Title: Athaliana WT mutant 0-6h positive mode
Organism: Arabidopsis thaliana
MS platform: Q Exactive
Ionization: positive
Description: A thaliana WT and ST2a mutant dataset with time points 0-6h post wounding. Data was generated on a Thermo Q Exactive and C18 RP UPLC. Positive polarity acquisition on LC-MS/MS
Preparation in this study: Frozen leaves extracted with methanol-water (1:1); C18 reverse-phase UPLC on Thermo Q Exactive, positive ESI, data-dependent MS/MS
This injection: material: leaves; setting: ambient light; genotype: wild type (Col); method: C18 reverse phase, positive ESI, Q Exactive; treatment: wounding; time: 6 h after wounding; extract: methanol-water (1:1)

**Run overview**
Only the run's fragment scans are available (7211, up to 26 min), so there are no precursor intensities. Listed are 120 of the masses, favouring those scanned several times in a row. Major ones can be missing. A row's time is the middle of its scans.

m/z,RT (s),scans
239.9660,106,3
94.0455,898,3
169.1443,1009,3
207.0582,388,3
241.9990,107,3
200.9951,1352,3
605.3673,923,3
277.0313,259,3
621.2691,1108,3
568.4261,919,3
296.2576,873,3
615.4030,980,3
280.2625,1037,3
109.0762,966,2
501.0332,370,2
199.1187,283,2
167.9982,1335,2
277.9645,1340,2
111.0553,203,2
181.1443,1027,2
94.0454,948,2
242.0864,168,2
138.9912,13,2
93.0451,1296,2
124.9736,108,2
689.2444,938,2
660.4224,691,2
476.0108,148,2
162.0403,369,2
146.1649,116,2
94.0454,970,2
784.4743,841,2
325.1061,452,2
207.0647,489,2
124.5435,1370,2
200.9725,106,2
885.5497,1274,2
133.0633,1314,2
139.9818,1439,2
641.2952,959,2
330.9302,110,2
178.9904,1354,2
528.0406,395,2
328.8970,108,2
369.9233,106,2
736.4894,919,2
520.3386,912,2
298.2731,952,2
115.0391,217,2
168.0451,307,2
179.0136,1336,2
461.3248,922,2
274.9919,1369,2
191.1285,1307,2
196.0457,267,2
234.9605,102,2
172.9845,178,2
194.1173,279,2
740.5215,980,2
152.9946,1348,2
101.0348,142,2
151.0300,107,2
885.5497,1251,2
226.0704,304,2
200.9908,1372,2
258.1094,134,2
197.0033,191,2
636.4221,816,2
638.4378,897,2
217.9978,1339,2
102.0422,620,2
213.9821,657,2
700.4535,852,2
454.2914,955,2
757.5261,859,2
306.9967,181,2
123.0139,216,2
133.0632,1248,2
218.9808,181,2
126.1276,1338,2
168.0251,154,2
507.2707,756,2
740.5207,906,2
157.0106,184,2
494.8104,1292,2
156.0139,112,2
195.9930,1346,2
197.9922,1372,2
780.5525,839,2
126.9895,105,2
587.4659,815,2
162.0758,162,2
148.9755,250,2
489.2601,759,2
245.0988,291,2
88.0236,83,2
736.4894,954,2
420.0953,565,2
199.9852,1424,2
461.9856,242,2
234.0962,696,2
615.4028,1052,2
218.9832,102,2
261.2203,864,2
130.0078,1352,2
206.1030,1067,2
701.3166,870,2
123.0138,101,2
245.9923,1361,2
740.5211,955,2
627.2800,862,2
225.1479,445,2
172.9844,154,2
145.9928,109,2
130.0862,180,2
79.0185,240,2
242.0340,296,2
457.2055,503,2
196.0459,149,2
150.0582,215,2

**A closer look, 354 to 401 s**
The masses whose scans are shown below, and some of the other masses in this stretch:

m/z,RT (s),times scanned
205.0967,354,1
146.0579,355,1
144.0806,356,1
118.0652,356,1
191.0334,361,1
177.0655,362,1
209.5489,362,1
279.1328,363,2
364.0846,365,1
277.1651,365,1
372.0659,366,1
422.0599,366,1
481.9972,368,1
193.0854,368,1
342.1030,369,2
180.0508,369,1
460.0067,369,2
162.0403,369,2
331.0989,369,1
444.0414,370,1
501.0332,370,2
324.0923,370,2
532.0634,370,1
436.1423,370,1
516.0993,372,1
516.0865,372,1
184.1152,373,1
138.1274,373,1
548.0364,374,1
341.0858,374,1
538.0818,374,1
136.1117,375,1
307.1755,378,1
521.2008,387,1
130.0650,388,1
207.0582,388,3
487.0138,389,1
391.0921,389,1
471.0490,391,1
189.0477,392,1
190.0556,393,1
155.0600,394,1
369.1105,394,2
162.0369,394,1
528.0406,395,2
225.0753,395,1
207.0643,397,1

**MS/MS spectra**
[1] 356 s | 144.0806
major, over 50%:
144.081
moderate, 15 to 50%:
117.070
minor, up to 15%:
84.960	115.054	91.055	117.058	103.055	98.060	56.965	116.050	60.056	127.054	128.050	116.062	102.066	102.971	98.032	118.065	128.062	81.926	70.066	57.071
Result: Ion formula C10H10N+; adduct and structure open. May be an in-source fragment. Estimated probability 1.00.
Assigned peaks: 91.055: C7H7+; 103.055: C8H7+; 115.054: C9H7+; 116.050: C8H6N+; 117.058: C8H7N+•; 117.070: C9H9+; 118.065: C8H8N+; 127.054: C10H7+; 128.050: C9H6N+; 144.081: C10H10N+ precursor

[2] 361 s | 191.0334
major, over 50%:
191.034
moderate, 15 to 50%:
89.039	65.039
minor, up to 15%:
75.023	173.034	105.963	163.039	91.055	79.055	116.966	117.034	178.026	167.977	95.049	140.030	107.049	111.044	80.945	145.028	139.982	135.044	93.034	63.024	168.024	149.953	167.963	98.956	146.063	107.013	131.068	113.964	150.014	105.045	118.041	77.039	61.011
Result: Likely formula C10H6O4 ([M+H]+, ion C10H7O4+).

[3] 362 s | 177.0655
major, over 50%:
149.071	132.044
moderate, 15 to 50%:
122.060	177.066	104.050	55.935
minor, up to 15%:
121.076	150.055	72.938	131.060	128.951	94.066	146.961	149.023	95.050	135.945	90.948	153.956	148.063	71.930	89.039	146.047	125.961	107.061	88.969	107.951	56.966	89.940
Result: [M+H]+ of C9H8N2O2; a weak lead is N-(5-hydroxy-1H-indol-3-yl)formamide, O=CNc1c[nH]c2ccc(O)cc12 or something close to it. Estimated probability 0.51.
Assigned peaks: 94.066: C6H8N+; 95.050: C6H7O+; 104.050: C7H6N+; 121.076: C7H9N2+; 122.060: C7H8NO+; 131.060: C8H7N2+; 132.044: C8H6NO+; 149.071: C8H9N2O+; 150.055: C8H8NO2+; 177.066: C9H9N2O2+ precursor
Candidates for C9H8N2O2 [M+H]+, with the chance of each: N-(5-hydroxy-1H-indol-3-yl)formamide, O=CNc1c[nH]c2ccc(O)cc12, p=28%; not listed, p=72%

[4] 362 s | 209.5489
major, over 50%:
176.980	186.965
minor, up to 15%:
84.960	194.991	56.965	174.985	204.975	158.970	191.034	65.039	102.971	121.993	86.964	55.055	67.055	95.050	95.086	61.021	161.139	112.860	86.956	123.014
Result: Reads as inorganic or metal-containing ion. Estimated probability 0.65.

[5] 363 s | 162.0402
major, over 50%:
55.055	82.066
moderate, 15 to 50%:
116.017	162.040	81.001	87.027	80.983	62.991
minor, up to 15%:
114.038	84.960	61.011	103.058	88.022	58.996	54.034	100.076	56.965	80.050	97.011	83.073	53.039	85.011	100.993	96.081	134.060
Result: Likely formula C6H11NS2 ([M+H]+, ion C6H12NS2+). Estimated probability 0.96.
Assigned peaks: 54.034: C3H4N+; 55.055: C4H7+; 58.996: C2H3S+; 61.011: C2H5S+; 80.050: C5H6N+; 80.983: CH5S2+; 82.066: C5H8N+; 87.027: C4H7S+; 88.022: C3H6NS+; 103.058: C5H11S+; 114.038: C5H8NS+; 162.040: C6H12NS2+ precursor
Candidates for C6H11NS2 [M+H]+, with the chance of each: 5-(methyldisulfanyl)pentanenitrile, CSSCCCCC#N, p=22%; 4-(Methylthio)butyl thiocyanate, CSCCCCSC#N, p=3%; not listed, p=75%

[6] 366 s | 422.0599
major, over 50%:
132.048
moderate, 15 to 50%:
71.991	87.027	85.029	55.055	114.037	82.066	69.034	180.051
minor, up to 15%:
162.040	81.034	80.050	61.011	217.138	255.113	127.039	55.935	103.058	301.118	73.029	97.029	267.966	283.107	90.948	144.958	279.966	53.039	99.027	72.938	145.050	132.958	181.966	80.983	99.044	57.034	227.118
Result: Likely 4-Methylthiobutyl glucosinolate, CSCCCCC(=NOS(=O)(=O)O)SC1OC(CO)C(O)C(O)C1O or a close isomer (C12H23NO9S3, [M+H]+). Estimated probability 0.83. Class: Organooxygen compounds.
Assigned peaks: 53.039: C4H5+; 55.055: C4H7+; 61.011: C2H5S+; 69.034: C4H5O+; 71.991: C2H2NS+; 73.029: C3H5O2+; 80.050: C5H6N+; 81.034: C5H5O+; 82.066: C5H8N+; 85.029: C4H5O2+; 87.027: C4H7S+; 97.029: C5H5O2+; 99.027: C5H7S+; 103.058: C5H11S+; 114.037: C5H8NS+; 127.039: C6H7O3+; 132.048: C5H10NOS+; 145.050: C6H9O4+
Candidates for C12H23NO9S3 [M+H]+, with the chance of each: 4-Methylthiobutyl glucosinolate, CSCCCCC(=NOS(=O)(=O)O)SC1OC(CO)C(O)C(O)C1O, p=48%; not listed, p=52%

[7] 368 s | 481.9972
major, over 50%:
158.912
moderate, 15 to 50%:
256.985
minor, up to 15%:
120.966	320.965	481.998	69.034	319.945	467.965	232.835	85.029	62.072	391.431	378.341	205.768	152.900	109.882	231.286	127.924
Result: Reads as inorganic or metal-containing ion. Estimated probability 0.80.

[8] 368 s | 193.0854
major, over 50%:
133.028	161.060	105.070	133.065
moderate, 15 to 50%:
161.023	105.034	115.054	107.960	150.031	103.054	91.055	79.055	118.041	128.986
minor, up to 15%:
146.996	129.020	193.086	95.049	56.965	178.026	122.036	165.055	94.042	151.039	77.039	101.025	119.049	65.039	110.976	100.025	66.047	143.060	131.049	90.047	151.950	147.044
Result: Likely Sinapyl alcohol, COc1cc(C=CCO)cc(OC)c1O (C11H14O4, [M+H-H2O]+). Estimated probability 0.78.
Assigned peaks: 65.039: C5H5+; 77.039: C6H5+ phenyl; 79.055: C6H7+; 91.055: C7H7+ benzyl/tropylium; 94.042: C6H6O+•; 95.049: C6H7O+; 103.054: C8H7+; 105.034: C7H5O+; 105.070: C8H9+; 115.054: C9H7+; 118.041: C8H6O+•; 119.049: C8H7O+; 122.036: C7H6O2+•; 131.049: C9H7O+; 133.028: C8H5O2+; 133.065: C9H9O+; 147.044: C9H7O2+; 150.031: C8H6O3+•; 151.039: C8H7O3+; 161.060: C10H9O2+; 165.055: C9H9O3+; 193.086: C11H13O3+ precursor
Candidates for C11H14O4 [M+H-H2O]+, with the chance of each: Sinapyl alcohol, COc1cc(C=CCO)cc(OC)c1O, p=78%; not listed, p=22%

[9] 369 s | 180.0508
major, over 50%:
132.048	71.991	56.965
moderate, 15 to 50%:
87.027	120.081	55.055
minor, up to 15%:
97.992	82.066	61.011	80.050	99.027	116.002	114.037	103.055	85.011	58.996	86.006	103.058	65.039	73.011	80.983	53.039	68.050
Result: Likely formula C6H13NOS2 ([M+H]+, ion C6H14NOS2+). Estimated probability 0.95.
Assigned peaks: 55.055: C4H7+; 61.011: C2H5S+; 71.991: C2H2NS+; 80.050: C5H6N+; 82.066: C5H8N+; 87.027: C4H7S+; 99.027: C5H7S+; 114.037: C5H8NS+; 132.048: C5H10NOS+
Candidates for C6H13NOS2 [M+H]+, with the chance of each: N-hydroxy-5-methylsulfanylpentanethioamide, CSCCCCC(=S)NO, p=9%; CSSCCCCC=NO (in silico), p=4%; not listed, p=87%

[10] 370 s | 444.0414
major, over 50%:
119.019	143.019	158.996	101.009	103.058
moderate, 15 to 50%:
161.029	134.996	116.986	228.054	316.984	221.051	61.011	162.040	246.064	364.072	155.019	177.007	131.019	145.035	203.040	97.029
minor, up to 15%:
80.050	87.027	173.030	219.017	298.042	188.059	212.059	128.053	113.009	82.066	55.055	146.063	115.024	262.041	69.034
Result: Elutes with scan 6, and together they fit one molecule, C12H23NO9S3, as [M+H]+ there and [M+Na]+ here. So this ion is probably C12H23NNaO9S3+.
Assigned peaks: 55.055: C4H7+; 61.011: C2H5S+; 69.034: C4H5O+; 80.050: C5H6N+; 82.066: C5H8N+; 87.027: C4H7S+; 97.029: C5H5O2+; 103.058: C5H11S+; 128.053: C6H10NS+; 146.063: C6H12NOS+; 158.996: C2H7O6S+; 212.059: C6H14NO5S+; 228.054: C6H14NO6S+; 246.064: C6H16NO7S+; 262.041: C6H16NO6S2+; 298.042: C9H16NO6S2+; 316.984: C8H13O7S3+

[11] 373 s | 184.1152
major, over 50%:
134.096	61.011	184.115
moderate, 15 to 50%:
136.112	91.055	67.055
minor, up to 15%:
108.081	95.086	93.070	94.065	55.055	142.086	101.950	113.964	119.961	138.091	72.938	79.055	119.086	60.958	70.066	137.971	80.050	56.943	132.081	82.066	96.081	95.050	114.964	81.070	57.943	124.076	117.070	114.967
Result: Ion formula C10H18NS+; adduct and structure open. Estimated probability 0.94.
Assigned peaks: 55.055: C4H7+; 61.011: C2H5S+; 67.055: C5H7+; 70.066: C4H8N+; 79.055: C6H7+; 91.055: C7H7+; 93.070: C7H9+; 94.065: C6H8N+; 95.086: C7H11+; 108.081: C7H10N+; 119.086: C9H11+; 134.096: C9H12N+; 136.112: C9H14N+; 184.115: C10H18NS+ precursor

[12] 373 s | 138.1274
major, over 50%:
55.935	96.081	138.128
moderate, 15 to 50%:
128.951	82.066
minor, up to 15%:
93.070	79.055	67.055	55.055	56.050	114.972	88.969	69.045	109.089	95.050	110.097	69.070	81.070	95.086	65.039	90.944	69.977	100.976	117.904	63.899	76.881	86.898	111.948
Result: Ion formula C9H16N+; adduct and structure open. May be an in-source fragment.

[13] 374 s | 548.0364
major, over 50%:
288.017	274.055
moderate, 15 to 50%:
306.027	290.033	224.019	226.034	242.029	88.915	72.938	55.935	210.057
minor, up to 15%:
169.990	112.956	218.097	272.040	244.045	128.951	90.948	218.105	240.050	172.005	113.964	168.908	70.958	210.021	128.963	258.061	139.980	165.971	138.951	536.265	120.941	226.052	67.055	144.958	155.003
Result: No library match. No confident formula. Fragments with one fitting formula: 67.055 C5H7+.

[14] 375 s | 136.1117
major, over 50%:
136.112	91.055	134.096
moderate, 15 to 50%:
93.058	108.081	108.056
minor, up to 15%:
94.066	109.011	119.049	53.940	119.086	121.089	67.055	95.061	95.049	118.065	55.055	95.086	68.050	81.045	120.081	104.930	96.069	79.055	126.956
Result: Ion formula C9H14N+; adduct and structure open. Estimated probability 1.00.
Assigned peaks: 55.055: C4H7+; 67.055: C5H7+; 68.050: C4H6N+; 79.055: C6H7+; 91.055: C7H7+; 94.066: C6H8N+; 95.086: C7H11+; 108.081: C7H10N+; 119.086: C9H11+; 120.081: C8H10N+; 121.089: C8H11N+•; 136.112: C9H14N+ precursor

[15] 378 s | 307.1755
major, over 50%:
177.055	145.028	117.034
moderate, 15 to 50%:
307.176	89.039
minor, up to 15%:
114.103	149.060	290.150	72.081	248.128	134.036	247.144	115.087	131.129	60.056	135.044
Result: [M+H]+ of C15H22N4O3. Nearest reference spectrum Feruloyl agmatine, COc1cc(C=CC(=O)NCCCCN=C(N)N)ccc1O; the fit is partial, so an isomer is as likely.
Assigned peaks: 114.103: C5H12N3+; 115.087: C5H11N2O+; 117.034: C8H5O+; 131.129: C5H15N4+; 145.028: C9H5O2+; 149.060: C9H9O2+; 177.055: C10H9O3+; 247.144: C14H19N2O2+; 290.150: C15H20N3O3+; 307.176: C15H23N4O3+ precursor

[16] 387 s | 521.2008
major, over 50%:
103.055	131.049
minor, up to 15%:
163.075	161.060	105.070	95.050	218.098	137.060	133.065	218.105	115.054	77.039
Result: Ion formula C26H33O11+; adduct and structure open. Estimated probability 1.00.
Assigned peaks: 103.055: C8H7+; 105.070: C8H9+; 131.049: C9H7O+; 161.060: C10H9O2+; 163.075: C10H11O2+

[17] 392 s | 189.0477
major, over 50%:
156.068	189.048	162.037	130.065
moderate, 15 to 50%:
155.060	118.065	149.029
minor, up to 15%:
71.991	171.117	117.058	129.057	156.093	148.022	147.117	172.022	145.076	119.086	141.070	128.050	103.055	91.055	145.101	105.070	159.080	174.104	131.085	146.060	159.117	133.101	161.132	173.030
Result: Likely formula C10H8N2S ([M+H]+, ion C10H9N2S+). Estimated probability 0.91.
Assigned peaks: 71.991: C2H2NS+; 91.055: C7H7+; 103.055: C8H7+; 117.058: C8H7N+•; 118.065: C8H8N+; 128.050: C9H6N+; 129.057: C9H7N+•; 130.065: C9H8N+; 145.076: C9H9N2+; 148.022: C8H6NS+; 149.029: C8H7NS+•; 155.060: C10H7N2+; 156.068: C10H8N2+•; 162.037: C9H8NS+; 172.022: C10H6NS+; 189.048: C10H9N2S+ precursor

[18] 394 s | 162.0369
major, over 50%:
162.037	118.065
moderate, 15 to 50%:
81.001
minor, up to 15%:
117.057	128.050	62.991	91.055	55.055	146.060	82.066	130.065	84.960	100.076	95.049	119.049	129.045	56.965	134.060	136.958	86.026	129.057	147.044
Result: Ion formula C9H8NS+; adduct and structure open. Estimated probability 0.98.
Assigned peaks: 91.055: C7H7+; 117.057: C8H7N+•; 118.065: C8H8N+; 128.050: C9H6N+; 130.065: C9H8N+; 162.037: C9H8NS+ precursor
Candidates for C9H7NS [M+H]+, with the chance of each: 1H-indole-3-carbothialdehyde, S=Cc1c[nH]c2ccccc12, p=10%; not listed, p=90%

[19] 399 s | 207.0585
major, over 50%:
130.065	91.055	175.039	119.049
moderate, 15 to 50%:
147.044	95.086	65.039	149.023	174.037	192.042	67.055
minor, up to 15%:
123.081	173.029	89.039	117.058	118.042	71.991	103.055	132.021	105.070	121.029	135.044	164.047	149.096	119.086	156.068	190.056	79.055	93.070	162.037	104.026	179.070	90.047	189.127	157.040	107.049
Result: Likely formula C10H10N2OS ([M+H]+, ion C10H11N2OS+). Estimated probability 0.94.
Assigned peaks: 65.039: C5H5+; 67.055: C5H7+; 71.991: C2H2NS+; 79.055: C6H7+; 89.039: C7H5+; 91.055: C7H7+; 93.070: C7H9+; 103.055: C8H7+; 105.070: C8H9+; 117.058: C8H7N+•; 118.042: C8H6O+•; 119.049: C8H7O+; 119.086: C9H11+; 130.065: C9H8N+; 162.037: C9H8NS+; 173.029: C10H7NS+•
Candidates for C10H10N2OS [M+H]+, with the chance of each: N-hydroxy-2-(1H-indol-3-yl)ethanethioamide, ON=C(S)Cc1c[nH]c2ccccc12, p=34%; not listed, p=66%

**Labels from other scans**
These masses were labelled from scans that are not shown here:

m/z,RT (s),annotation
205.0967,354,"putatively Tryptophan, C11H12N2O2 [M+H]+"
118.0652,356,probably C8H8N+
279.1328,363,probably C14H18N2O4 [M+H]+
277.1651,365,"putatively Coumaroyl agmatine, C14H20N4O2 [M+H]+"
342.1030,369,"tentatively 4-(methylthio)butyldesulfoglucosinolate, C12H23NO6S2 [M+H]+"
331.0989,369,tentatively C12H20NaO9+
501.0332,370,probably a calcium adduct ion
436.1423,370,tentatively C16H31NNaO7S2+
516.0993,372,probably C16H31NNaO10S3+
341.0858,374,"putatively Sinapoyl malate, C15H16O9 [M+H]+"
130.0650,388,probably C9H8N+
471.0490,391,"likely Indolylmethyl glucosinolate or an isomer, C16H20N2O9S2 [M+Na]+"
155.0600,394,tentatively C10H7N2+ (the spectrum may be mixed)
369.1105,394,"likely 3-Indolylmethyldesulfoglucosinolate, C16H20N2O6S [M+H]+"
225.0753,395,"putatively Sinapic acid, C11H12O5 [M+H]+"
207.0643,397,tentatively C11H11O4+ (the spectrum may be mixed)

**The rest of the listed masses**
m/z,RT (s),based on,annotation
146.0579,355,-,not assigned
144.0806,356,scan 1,C10H10N+
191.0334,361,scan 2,probably C10H6O4 [M+H]+
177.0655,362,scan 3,"tentatively N-(5-hydroxy-1H-indol-3-yl)formamide or an isomer, C9H8N2O2 [M+H]+"
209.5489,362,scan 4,probably an inorganic or metal-containing ion
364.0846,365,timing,probably [M+Na]+ of the molecule that gives 342.1030 (tentatively 4-(methylthio)butyldesulfoglucosinolate)
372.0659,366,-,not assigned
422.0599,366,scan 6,"likely 4-Methylthiobutyl glucosinolate or an isomer, C12H23NO9S3 [M+H]+"
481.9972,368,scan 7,probably an inorganic or metal-containing ion
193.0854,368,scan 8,"likely Sinapyl alcohol, C11H14O4 [M+H-H2O]+"
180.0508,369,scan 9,probably C6H13NOS2 [M+H]+
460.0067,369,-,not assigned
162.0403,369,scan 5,probably C6H11NS2 [M+H]+
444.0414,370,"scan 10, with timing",probably [M+Na]+ of the molecule that gives 422.0599 (likely 4-Methylthiobutyl glucosinolate or an isomer)
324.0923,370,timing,probably [M+H-H2O]+ of the molecule that gives 342.1030 (tentatively 4-(methylthio)butyldesulfoglucosinolate)
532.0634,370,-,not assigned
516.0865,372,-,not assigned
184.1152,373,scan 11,C10H18NS+
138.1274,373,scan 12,probably C9H16N+
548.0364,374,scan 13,not assigned
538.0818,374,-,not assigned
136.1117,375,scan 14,C9H14N+
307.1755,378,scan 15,"tentatively Feruloyl agmatine or an isomer, C15H22N4O3 [M+H]+"
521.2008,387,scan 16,C26H33O11+
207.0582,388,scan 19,probably C10H10N2OS [M+H]+
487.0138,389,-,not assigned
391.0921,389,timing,probably [M+Na]+ of the molecule that gives 369.1105 (likely 3-Indolylmethyldesulfoglucosinolate)
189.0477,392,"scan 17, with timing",probably [M+H-H2O]+ of the molecule that gives 207.0582 (C10H10N2OS)
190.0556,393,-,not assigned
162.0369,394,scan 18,C9H8NS+
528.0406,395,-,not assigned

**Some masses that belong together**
- At 366 s, 2 masses probably come from one molecule, likely 4-Methylthiobutyl glucosinolate or an isomer (C12H23NO9S3): 422.0599 [M+H]+ and 444.0414 [M+Na]+.
- At 369 s, 3 masses probably come from one molecule, tentatively 4-(methylthio)butyldesulfoglucosinolate (C12H23NO6S2): 342.1030 [M+H]+, 364.0846 [M+Na]+ and 324.0923 [M+H-H2O]+.
- At 388 s, 2 masses probably come from one molecule, C10H10N2OS: 207.0582 [M+H]+ and 189.0477 [M+H-H2O]+.
- At 394 s, 2 masses probably come from one molecule, likely 3-Indolylmethyldesulfoglucosinolate (C16H20N2O6S): 369.1105 [M+H]+ and 391.0921 [M+Na]+.